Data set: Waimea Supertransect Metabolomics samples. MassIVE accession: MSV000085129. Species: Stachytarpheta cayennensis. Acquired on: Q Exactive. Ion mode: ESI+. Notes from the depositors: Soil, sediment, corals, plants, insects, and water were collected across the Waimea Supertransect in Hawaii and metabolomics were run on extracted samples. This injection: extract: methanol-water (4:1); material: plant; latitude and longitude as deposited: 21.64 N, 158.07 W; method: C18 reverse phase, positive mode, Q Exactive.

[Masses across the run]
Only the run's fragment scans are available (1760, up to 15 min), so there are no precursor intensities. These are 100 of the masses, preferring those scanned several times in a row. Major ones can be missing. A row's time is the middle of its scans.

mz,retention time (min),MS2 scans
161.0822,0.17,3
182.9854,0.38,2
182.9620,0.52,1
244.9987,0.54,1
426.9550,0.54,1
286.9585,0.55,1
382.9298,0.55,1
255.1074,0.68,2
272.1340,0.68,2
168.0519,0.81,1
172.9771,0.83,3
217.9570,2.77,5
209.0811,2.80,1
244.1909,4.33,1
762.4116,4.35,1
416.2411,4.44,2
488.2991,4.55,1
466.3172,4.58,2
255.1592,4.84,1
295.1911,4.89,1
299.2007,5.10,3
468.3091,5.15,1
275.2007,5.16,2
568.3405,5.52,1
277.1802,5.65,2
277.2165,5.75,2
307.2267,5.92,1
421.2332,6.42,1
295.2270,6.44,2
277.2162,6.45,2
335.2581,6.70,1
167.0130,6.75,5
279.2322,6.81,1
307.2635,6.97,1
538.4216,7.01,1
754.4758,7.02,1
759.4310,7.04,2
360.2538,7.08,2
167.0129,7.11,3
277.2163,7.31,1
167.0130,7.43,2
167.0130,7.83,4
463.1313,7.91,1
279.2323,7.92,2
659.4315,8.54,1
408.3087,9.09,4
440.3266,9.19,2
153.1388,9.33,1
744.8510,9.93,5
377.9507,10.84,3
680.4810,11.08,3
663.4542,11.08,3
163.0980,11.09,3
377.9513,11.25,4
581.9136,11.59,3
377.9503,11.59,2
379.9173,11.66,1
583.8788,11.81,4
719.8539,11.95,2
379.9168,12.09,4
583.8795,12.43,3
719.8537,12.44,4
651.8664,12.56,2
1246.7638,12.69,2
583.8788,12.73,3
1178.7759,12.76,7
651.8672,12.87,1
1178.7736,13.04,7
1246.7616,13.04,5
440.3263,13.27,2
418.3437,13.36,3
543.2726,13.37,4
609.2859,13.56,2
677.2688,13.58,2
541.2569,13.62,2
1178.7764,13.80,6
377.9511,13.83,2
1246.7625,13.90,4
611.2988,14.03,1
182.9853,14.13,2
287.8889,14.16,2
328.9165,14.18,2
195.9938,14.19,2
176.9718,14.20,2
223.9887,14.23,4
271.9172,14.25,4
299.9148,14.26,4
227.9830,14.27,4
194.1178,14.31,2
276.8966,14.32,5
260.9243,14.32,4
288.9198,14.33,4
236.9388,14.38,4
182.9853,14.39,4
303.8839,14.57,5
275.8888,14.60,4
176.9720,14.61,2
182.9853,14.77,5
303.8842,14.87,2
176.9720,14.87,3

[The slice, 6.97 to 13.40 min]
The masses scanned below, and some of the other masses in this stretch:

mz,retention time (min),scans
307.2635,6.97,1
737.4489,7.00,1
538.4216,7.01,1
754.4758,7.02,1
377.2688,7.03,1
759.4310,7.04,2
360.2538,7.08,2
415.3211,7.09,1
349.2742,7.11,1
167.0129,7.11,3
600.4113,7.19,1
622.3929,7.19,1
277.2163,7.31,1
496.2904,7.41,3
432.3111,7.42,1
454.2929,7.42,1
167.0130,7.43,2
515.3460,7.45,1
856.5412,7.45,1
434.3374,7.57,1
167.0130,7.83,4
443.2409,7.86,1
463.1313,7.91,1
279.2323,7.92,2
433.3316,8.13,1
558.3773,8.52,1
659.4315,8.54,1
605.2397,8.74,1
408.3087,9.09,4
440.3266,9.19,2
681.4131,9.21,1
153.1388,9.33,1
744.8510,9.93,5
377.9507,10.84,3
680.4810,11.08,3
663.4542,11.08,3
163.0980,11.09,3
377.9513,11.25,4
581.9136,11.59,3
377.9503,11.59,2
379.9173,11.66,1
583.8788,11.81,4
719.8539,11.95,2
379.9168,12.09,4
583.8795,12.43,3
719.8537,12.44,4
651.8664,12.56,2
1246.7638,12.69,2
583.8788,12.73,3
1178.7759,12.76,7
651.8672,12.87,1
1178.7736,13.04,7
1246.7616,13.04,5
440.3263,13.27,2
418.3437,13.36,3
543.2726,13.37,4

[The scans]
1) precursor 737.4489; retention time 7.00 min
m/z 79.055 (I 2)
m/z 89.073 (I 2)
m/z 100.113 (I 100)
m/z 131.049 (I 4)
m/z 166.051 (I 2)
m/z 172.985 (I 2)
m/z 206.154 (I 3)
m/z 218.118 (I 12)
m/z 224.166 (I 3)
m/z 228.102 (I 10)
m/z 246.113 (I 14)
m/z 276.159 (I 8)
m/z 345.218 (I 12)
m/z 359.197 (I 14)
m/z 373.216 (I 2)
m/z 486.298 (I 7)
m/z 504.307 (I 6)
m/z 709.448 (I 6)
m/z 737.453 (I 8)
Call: Tentatively hantupeptin A, C#CCCCC1OC(=O)C(C(C)C)N(C)C(=O)C2CCCN2C(=O)C(Cc2ccccc2)OC(=O)C(C(C)CC)N(C)C(=O)C(C(C)C)NC(=O)C1C or a related isomer (C41H60N4O8, [M+H]+). Confidence 0.52. Class: Peptidomimetics.
Peak assignments: m/z 100.113 C6H14N+; m/z 218.118 C13H16NO2+; m/z 228.102 C14H14NO2+; m/z 246.113 C14H16NO3+; m/z 345.218 C20H29N2O3+; m/z 359.197 C20H27N2O4+; m/z 486.298 C27H40N3O5+; m/z 504.307 C27H42N3O6+; m/z 737.453 C41H61N4O8+ precursor
Possible structures for C41H60N4O8 [M+H]+ (probability): hantupeptin A, C#CCCCC1OC(=O)C(C(C)C)N(C)C(=O)C2CCCN2C(=O)C(Cc2ccccc2)OC(=O)C(C(C)CC)N(C)C(=O)C(C(C)C)NC(=O)C1C, p=0.31; Tiahuramide A, C#CCCCC1OC(=O)C(C(C)CC)N(C)C(=O)C2CCCN2C(=O)C(Cc2ccccc2)OC(=O)C(C(C)C)N(C)C(=O)C(C(C)C)N=C(O)C1C, p=0.03; something else, p=0.66

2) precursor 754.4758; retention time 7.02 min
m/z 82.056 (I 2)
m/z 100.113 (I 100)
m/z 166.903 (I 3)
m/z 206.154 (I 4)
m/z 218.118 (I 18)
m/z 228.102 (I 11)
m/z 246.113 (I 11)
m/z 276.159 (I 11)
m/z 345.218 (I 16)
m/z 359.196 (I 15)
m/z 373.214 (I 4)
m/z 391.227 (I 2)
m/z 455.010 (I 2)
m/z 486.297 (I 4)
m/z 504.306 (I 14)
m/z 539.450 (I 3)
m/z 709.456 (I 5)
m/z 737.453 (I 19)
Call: Appears at about the same time as scan 1, and together they fit one molecule, C41H60N4O8, as [M+H]+ there and [M+NH4]+ here. Tentatively hantupeptin A, C#CCCCC1OC(=O)C(C(C)C)N(C)C(=O)C2CCCN2C(=O)C(Cc2ccccc2)OC(=O)C(C(C)CC)N(C)C(=O)C(C(C)C)NC(=O)C1C or a related isomer (C41H60N4O8, [M+NH4]+). Confidence 0.52. Class: Peptidomimetics.
Peak assignments: m/z 100.113 C6H14N+; m/z 206.154 C13H20NO+; m/z 218.118 C13H16NO2+; m/z 228.102 C14H14NO2+; m/z 246.113 C14H16NO3+; m/z 276.159 C14H20N4O2+•; m/z 345.218 C20H29N2O3+; m/z 486.297 C27H40N3O5+; m/z 504.306 C22H42N5O8+; m/z 709.456 C40H61N4O7+; m/z 737.453 C41H61N4O8+
Possible structures for C41H60N4O8 [M+NH4]+ (probability): hantupeptin A, C#CCCCC1OC(=O)C(C(C)C)N(C)C(=O)C2CCCN2C(=O)C(Cc2ccccc2)OC(=O)C(C(C)CC)N(C)C(=O)C(C(C)C)NC(=O)C1C, p=0.13; C#CCCCC1OC(=O)C(C(C)CC)NC(=O)C2CCCN2C(=O)C(Cc2ccccc2)OC(=O)C(C(C)CC)N(C)C(=O)C(C(C)C)NC(=O)C1C (in silico), p=0.03; something else, p=0.84

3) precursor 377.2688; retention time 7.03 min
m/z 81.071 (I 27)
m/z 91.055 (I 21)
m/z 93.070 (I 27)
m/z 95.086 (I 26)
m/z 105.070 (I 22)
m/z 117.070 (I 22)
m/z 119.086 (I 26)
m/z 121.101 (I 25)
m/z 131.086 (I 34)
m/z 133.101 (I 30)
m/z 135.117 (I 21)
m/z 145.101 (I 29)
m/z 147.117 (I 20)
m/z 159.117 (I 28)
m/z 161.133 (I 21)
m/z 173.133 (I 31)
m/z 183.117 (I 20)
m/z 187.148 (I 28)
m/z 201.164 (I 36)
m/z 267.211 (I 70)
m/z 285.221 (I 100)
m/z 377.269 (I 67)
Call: The ion is C23H37O4+. Confidence 1.00.
Peak assignments: m/z 81.071 C6H9+; m/z 91.055 C7H7+; m/z 93.070 C7H9+; m/z 95.086 C7H11+; m/z 105.070 C8H9+; m/z 117.070 C9H9+; m/z 119.086 C9H11+; m/z 121.101 C9H13+; m/z 131.086 C10H11+; m/z 133.101 C10H13+; m/z 135.117 C10H15+; m/z 145.101 C11H13+; m/z 147.117 C11H15+; m/z 159.117 C12H15+; m/z 161.133 C12H17+; m/z 173.133 C13H17+; m/z 183.117 C14H15+; m/z 187.148 C14H19+; m/z 201.164 C15H21+; m/z 267.211 C20H27+; m/z 285.221 C20H29O+; m/z 377.269 C23H37O4+ precursor

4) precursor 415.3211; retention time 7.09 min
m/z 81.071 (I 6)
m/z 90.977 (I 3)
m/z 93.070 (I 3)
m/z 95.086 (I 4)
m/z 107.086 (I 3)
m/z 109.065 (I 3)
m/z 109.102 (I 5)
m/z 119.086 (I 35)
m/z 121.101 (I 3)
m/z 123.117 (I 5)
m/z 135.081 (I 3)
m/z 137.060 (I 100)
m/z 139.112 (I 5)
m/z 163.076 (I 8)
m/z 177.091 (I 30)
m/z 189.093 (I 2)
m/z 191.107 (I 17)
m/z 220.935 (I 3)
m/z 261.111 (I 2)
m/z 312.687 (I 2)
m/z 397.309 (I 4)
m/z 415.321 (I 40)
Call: The ion is C27H43O3+. Confidence 1.00.
Peak assignments: m/z 81.071 C6H9+; m/z 95.086 C7H11+; m/z 109.102 C8H13+; m/z 119.086 C9H11+; m/z 123.117 C9H15+; m/z 137.060 C8H9O2+; m/z 139.112 C9H15O+; m/z 163.076 C10H11O2+; m/z 177.091 C11H13O2+; m/z 191.107 C12H15O2+; m/z 415.321 C27H43O3+ precursor

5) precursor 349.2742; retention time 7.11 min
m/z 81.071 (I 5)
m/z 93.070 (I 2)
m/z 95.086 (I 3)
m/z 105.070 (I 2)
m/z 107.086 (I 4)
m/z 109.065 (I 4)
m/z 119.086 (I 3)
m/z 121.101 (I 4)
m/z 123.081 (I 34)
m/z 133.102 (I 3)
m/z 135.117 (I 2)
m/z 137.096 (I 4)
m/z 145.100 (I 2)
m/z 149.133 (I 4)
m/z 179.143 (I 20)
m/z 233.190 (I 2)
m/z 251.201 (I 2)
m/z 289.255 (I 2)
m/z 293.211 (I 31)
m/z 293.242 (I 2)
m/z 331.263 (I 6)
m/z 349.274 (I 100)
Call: The ion is C22H37O3+. Confidence 0.99.
Peak assignments: m/z 81.071 C6H9+; m/z 93.070 C7H9+; m/z 95.086 C7H11+; m/z 105.070 C8H9+; m/z 107.086 C8H11+; m/z 109.065 C7H9O+; m/z 119.086 C9H11+; m/z 121.101 C9H13+; m/z 123.081 C8H11O+; m/z 133.102 C10H13+; m/z 135.117 C10H15+; m/z 137.096 C9H13O+; m/z 149.133 C11H17+; m/z 179.143 C12H19O+; m/z 251.201 C16H27O2+; m/z 293.211 C18H29O3+; m/z 349.274 C22H37O3+ precursor

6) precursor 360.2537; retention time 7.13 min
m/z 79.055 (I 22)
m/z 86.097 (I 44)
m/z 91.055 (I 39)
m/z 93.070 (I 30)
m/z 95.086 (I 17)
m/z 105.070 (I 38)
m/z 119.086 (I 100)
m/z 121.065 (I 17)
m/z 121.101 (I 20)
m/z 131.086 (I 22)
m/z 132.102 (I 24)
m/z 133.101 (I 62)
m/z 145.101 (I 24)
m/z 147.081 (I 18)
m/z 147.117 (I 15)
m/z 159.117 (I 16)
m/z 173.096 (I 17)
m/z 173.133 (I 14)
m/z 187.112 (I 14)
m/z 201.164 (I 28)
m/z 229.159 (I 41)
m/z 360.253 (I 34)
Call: Likely formula C22H33NO3 ([M+H]+, ion C22H34NO3+). Confidence 0.71.
Peak assignments: m/z 79.055 C6H7+; m/z 86.097 C5H12N+; m/z 91.055 C7H7+; m/z 93.070 C7H9+; m/z 95.086 C7H11+; m/z 105.070 C8H9+; m/z 119.086 C9H11+; m/z 121.065 C8H9O+; m/z 121.101 C9H13+; m/z 131.086 C10H11+; m/z 132.102 C6H14NO2+; m/z 133.101 C10H13+; m/z 145.101 C11H13+; m/z 147.081 C10H11O+; m/z 147.117 C11H15+; m/z 159.117 C12H15+; m/z 173.096 C12H13O+; m/z 173.133 C13H17+; m/z 187.112 C13H15O+; m/z 201.164 C15H21+; m/z 229.159 C16H21O+; m/z 360.253 C22H34NO3+ precursor

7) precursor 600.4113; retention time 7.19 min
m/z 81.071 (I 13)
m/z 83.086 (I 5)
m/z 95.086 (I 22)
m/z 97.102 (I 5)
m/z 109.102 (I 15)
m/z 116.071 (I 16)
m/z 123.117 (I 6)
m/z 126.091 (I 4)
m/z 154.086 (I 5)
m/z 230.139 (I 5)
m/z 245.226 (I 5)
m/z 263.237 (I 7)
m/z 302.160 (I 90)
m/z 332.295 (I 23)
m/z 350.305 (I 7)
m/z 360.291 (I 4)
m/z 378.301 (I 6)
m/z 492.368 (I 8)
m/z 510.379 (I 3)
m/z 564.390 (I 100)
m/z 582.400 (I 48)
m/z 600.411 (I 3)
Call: Ion formula probably C32H58NO9+. Confidence 0.79.
Peak assignments: m/z 81.071 C6H9+; m/z 83.086 C6H11+; m/z 95.086 C7H11+; m/z 97.102 C7H13+; m/z 109.102 C8H13+; m/z 116.071 C5H10NO2+; m/z 123.117 C9H15+; m/z 154.086 C8H12NO2+; m/z 230.139 C11H20NO4+; m/z 263.237 C18H31O+; m/z 378.301 C23H40NO3+; m/z 564.390 C32H54NO7+; m/z 582.400 C32H56NO8+; m/z 600.411 C32H58NO9+ precursor

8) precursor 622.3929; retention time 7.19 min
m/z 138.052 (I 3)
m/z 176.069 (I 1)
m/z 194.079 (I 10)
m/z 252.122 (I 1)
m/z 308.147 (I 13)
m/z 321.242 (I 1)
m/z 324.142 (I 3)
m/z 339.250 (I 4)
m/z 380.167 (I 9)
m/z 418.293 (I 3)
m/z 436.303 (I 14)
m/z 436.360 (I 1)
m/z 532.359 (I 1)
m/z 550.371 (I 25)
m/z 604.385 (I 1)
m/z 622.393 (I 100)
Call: Ion formula probably C32H57NNaO9+. Another ion of the same compound would help confirm this.

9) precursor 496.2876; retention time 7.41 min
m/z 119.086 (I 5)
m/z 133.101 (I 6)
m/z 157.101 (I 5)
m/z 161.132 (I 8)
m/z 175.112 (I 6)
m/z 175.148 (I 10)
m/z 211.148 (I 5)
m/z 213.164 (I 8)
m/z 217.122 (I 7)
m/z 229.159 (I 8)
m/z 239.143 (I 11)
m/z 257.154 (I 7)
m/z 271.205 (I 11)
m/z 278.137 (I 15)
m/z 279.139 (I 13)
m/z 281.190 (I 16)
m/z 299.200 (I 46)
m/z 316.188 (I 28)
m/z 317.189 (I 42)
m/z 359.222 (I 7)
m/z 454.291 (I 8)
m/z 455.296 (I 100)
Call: Formula: undetermined. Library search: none.

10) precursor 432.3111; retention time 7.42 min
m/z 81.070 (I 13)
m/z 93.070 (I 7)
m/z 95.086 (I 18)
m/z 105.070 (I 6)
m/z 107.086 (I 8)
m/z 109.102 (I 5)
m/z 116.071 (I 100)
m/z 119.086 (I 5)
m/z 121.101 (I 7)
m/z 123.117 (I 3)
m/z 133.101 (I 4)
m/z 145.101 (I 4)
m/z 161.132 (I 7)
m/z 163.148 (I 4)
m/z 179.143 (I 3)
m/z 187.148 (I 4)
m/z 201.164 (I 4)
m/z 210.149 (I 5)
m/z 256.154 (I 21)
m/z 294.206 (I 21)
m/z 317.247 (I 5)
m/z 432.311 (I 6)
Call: The ion is C26H42NO4+. Confidence 0.99.
Peak assignments: m/z 81.070 C6H9+; m/z 93.070 C7H9+; m/z 95.086 C7H11+; m/z 105.070 C8H9+; m/z 107.086 C8H11+; m/z 109.102 C8H13+; m/z 116.071 C5H10NO2+; m/z 119.086 C9H11+; m/z 121.101 C9H13+; m/z 133.101 C10H13+; m/z 161.132 C12H17+; m/z 163.148 C12H19+; m/z 201.164 C15H21+; m/z 210.149 C12H20NO2+; m/z 432.311 C26H42NO4+ precursor

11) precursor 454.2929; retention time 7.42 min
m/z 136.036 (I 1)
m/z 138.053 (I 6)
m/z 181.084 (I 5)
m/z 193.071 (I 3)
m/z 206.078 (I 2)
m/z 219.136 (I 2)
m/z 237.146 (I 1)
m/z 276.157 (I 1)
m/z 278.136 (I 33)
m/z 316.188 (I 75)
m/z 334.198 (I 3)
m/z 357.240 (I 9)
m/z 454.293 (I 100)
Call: The ion is C26H41NNaO4+. Another ion of the same compound would help confirm this. Confidence 0.97.
Peak assignments: m/z 138.053 C5H9NNaO2+; m/z 181.084 C8H14NaO3+; m/z 278.136 C13H21NNaO4+; m/z 316.188 C17H27NNaO3+; m/z 454.293 C26H41NNaO4+ precursor

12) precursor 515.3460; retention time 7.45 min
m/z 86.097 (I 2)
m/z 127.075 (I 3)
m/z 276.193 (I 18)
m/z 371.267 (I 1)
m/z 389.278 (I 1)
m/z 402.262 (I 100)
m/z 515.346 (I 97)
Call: The ion is C28H48N2NaO5+. Confidence 0.95. Class: Carboxylic acids and derivatives. Another ion of the same compound would help confirm this.
Peak assignments: m/z 276.193 C15H27NNaO2+; m/z 402.262 C22H37NNaO4+; m/z 515.346 C28H48N2NaO5+ precursor

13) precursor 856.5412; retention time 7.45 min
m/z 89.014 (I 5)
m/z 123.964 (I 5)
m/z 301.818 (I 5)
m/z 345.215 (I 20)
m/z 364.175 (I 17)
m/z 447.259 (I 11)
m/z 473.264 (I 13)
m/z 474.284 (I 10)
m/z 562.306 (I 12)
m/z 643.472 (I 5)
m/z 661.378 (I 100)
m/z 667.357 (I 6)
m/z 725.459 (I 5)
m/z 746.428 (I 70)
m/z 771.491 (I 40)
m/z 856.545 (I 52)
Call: Tentatively Aurilide B, CCC=C(C)C1OC(=O)C(C)N(C)C(=O)C(C(C)C)NC(=O)CN(C)C(=O)C(C(C)CC)N(C)C(=O)C(C(C)C)NC(=O)C(C(C)CC)OC(=O)C(C)=CCC(O)C1C or a related isomer (C44H75N5O10, [M+Na]+). Confidence 0.69. Class: Peptidomimetics. Another ion of the same compound would help confirm this.
Peak assignments: m/z 562.306 C22H45N5NaO10+; m/z 661.378 C32H54N4NaO9+; m/z 856.545 C44H75N5NaO10+ precursor

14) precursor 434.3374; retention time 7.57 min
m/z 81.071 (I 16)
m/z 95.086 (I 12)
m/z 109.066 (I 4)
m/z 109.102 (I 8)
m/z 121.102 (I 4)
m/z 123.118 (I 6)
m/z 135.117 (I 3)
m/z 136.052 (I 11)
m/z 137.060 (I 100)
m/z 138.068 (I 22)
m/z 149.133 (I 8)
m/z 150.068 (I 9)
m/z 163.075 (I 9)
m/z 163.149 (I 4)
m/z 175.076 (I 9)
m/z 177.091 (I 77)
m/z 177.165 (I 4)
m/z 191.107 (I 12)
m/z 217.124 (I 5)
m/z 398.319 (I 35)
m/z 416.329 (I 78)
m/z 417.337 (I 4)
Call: Formula C25H43N3O3 ([M+H]+), rings plus double bonds: 6. No structure assigned.
Peak assignments: m/z 81.071 C6H9+; m/z 95.086 C7H11+; m/z 109.066 C7H9O+; m/z 109.102 C8H13+; m/z 121.102 C9H13+; m/z 123.118 C9H15+; m/z 136.052 C8H8O2+•; m/z 137.060 C8H9O2+; m/z 138.068 C8H10O2+•; m/z 149.133 C11H17+; m/z 163.075 C10H11O2+; m/z 175.076 C11H11O2+; m/z 177.091 C11H13O2+; m/z 191.107 C12H15O2+; m/z 398.319 C25H40N3O+; m/z 416.329 C25H42N3O2+

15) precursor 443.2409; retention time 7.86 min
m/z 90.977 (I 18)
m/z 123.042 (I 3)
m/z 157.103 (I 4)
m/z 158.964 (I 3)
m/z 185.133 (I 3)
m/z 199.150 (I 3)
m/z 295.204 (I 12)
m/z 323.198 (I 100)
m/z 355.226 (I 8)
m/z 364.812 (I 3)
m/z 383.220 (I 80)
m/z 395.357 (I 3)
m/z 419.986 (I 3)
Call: Likely formula C24H36O6 ([M+Na]+, ion C24H36NaO6+). Confidence 0.95.
Peak assignments: m/z 295.204 C19H28NaO+; m/z 323.198 C20H28NaO2+; m/z 355.226 C21H32NaO3+; m/z 383.220 C22H32NaO4+

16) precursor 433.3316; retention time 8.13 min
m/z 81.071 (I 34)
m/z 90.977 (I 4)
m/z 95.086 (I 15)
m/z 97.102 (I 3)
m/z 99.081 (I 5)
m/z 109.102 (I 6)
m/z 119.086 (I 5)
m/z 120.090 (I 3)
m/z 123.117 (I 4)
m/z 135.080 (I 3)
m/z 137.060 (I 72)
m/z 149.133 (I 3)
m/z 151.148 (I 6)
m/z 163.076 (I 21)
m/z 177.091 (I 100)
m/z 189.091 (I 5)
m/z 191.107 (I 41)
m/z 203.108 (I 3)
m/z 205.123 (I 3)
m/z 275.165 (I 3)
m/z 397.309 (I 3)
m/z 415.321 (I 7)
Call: The ion is C27H45O4+. Confidence 1.00. Class: Prenol lipids.
Peak assignments: m/z 81.071 C6H9+; m/z 95.086 C7H11+; m/z 99.081 C6H11O+; m/z 109.102 C8H13+; m/z 119.086 C9H11+; m/z 123.117 C9H15+; m/z 137.060 C8H9O2+; m/z 151.148 C11H19+; m/z 163.076 C10H11O2+; m/z 177.091 C11H13O2+; m/z 189.091 C12H13O2+; m/z 191.107 C12H15O2+

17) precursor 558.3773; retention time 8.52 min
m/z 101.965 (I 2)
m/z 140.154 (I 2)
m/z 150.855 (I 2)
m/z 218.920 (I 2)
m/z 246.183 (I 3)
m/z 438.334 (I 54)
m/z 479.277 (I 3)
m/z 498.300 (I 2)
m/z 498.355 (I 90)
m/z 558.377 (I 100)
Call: Ion formula probably C31H53NNaO6+.

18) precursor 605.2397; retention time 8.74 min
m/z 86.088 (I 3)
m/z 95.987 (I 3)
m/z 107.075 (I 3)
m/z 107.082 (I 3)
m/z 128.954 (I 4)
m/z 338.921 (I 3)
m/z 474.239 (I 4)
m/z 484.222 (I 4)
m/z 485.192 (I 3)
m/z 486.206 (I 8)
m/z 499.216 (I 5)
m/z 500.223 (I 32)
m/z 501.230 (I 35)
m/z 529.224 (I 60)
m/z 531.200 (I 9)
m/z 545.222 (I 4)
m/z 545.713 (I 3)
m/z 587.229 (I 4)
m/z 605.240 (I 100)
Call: Tentatively C=Cc1c(C)c2cc3nc(c4c5[nH]c(cc6nc(cc1[nH]2)C(C)=C6CC)c(C)c5C(=O)C4(O)C(=O)OC)C(C=CC(=O)O)=C3C (C35H32N4O6, [M+H]+). Confidence 0.53. Class: Tetrapyrroles and derivatives.
Peak assignments: m/z 107.082 C3H11N2O2+; m/z 500.223 C34H30NO3+; m/z 529.224 C33H29N4O3+; m/z 605.240 C35H33N4O6+ precursor
Possible structures for C35H32N4O6 [M+H]+ (probability): C=Cc1c(C)c2cc3nc(c4c5[nH]c(cc6nc(cc1[nH]2)C(C)=C6CC)c(C)c5C(=O)C4(O)C(=O)OC)C(C=CC(=O)O)=C3C, p=0.53; something else, p=0.47

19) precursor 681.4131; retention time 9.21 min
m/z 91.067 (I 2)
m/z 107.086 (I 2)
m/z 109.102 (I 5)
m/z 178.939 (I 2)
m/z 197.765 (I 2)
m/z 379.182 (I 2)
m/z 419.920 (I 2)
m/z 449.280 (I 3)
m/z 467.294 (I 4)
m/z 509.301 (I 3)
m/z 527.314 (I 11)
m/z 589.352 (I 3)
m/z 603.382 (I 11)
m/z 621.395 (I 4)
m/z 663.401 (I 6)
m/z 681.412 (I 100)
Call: Likely formula C42H58O6 ([M+Na]+, ion C42H58NaO6+). Confidence 0.98. Class: Prenol lipids.
Peak assignments: m/z 107.086 C8H11+; m/z 109.102 C8H13+; m/z 467.294 C31H40NaO2+; m/z 527.314 C33H44NaO4+; m/z 589.352 C35H50NaO6+; m/z 603.382 C40H52NaO3+; m/z 621.395 C40H54NaO4+; m/z 681.412 C42H58NaO6+ precursor

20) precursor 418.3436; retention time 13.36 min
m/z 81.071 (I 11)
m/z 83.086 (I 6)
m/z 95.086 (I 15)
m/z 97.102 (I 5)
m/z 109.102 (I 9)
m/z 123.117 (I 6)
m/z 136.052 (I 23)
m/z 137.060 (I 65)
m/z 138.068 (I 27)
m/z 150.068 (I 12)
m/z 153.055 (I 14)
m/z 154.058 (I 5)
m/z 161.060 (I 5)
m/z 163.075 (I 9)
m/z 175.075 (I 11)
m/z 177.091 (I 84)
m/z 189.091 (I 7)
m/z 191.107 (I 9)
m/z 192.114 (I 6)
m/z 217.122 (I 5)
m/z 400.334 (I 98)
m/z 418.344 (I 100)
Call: Ion C25H44N3O2+; neutral C25H43N3O2, RDBE 6; structure open.
Peak assignments: m/z 81.071 C6H9+; m/z 83.086 C6H11+; m/z 95.086 C7H11+; m/z 97.102 C7H13+; m/z 109.102 C8H13+; m/z 123.117 C9H15+; m/z 136.052 C6H6N3O+; m/z 137.060 C8H9O2+; m/z 138.068 C8H10O2+•; m/z 150.068 C7H8N3O+; m/z 153.055 C6H7N3O2+•; m/z 161.060 C10H9O2+; m/z 163.075 C10H11O2+; m/z 175.075 C11H11O2+; m/z 177.091 C11H13O2+; m/z 189.091 C12H13O2+; m/z 191.107 C12H15O2+; m/z 192.114 C10H14N3O+; m/z 217.122 C14H17O2+; m/z 400.334 C25H42N3O+; m/z 418.344 C25H44N3O2+ precursor

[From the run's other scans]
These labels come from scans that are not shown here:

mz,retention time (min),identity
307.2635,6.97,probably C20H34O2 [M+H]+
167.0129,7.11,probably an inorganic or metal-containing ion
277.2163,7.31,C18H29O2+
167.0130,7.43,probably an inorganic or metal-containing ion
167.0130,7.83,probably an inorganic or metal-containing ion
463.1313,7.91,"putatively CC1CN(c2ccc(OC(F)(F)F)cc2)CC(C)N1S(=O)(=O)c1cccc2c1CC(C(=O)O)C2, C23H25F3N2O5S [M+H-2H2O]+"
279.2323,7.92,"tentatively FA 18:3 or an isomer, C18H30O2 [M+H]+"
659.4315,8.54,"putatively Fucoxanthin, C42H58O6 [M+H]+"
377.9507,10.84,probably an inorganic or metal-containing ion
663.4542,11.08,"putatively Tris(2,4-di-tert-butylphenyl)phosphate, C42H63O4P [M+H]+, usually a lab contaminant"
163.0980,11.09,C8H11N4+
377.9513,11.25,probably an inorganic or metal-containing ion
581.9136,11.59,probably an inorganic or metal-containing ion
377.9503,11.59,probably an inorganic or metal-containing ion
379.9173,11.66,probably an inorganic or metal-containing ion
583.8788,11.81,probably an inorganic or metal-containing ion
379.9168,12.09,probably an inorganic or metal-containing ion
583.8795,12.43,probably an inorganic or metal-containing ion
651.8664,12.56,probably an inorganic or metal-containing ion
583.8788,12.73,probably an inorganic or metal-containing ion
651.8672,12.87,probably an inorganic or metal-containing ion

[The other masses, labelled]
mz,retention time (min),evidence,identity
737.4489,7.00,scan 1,"tentatively hantupeptin A or an isomer, C41H60N4O8 [M+H]+"
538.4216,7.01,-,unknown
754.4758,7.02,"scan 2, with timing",probably [M+NH4]+ of the molecule that gives 737.4489 (tentatively hantupeptin A or an isomer)
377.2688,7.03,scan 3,C23H37O4+
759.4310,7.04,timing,probably [M+Na]+ of the molecule that gives 737.4489 (tentatively hantupeptin A or an isomer)
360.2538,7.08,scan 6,probably C22H33NO3 [M+H]+
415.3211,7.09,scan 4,C27H43O3+
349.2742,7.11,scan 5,C22H37O3+
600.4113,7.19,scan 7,tentatively C32H58NO9+
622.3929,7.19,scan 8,tentatively C32H57NNaO9+
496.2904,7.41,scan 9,unknown
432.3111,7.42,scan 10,C26H42NO4+
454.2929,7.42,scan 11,probably C26H41NNaO4+
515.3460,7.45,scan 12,probably C28H48N2NaO5+
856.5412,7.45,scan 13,"tentatively Aurilide B or an isomer, C44H75N5O10 [M+Na]+"
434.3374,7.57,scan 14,probably C25H43N3O3 [M+H]+
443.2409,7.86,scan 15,probably C24H36O6 [M+Na]+
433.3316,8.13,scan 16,C27H45O4+
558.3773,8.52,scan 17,tentatively C31H53NNaO6+
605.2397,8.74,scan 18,"tentatively C=Cc1c(C)c2cc3nc(c4c5[nH]c(cc6nc(cc1[nH]2)C(C)=C6CC)c(C)c5C(=O)C4(O)C(=O)OC)C(C=CC(=O)O)=C3C, C35H32N4O6 [M+H]+"
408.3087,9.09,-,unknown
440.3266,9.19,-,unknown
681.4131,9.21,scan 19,probably C42H58O6 [M+Na]+
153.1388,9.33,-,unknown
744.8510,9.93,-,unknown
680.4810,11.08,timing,"probably [M+NH4]+ of the molecule that gives 663.4542 (putatively Tris(2,4-di-tert-butylphenyl)phosphate), usually a lab contaminant"
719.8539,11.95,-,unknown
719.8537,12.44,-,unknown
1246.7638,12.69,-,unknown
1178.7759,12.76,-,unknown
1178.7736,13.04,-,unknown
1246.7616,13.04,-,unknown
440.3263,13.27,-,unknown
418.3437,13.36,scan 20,C25H44N3O2+
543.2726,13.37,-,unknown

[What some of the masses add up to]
- At 7.00 min, 3 masses probably come from one molecule, tentatively hantupeptin A or an isomer (C41H60N4O8): 737.4489 [M+H]+, 759.4310 [M+Na]+ and 754.4758 [M+NH4]+.
- At 11.08 min, 2 masses probably come from one molecule, putatively Tris(2,4-di-tert-butylphenyl)phosphate (C42H63O4P), usually a lab contaminant: 663.4542 [M+H]+ and 680.4810 [M+NH4]+.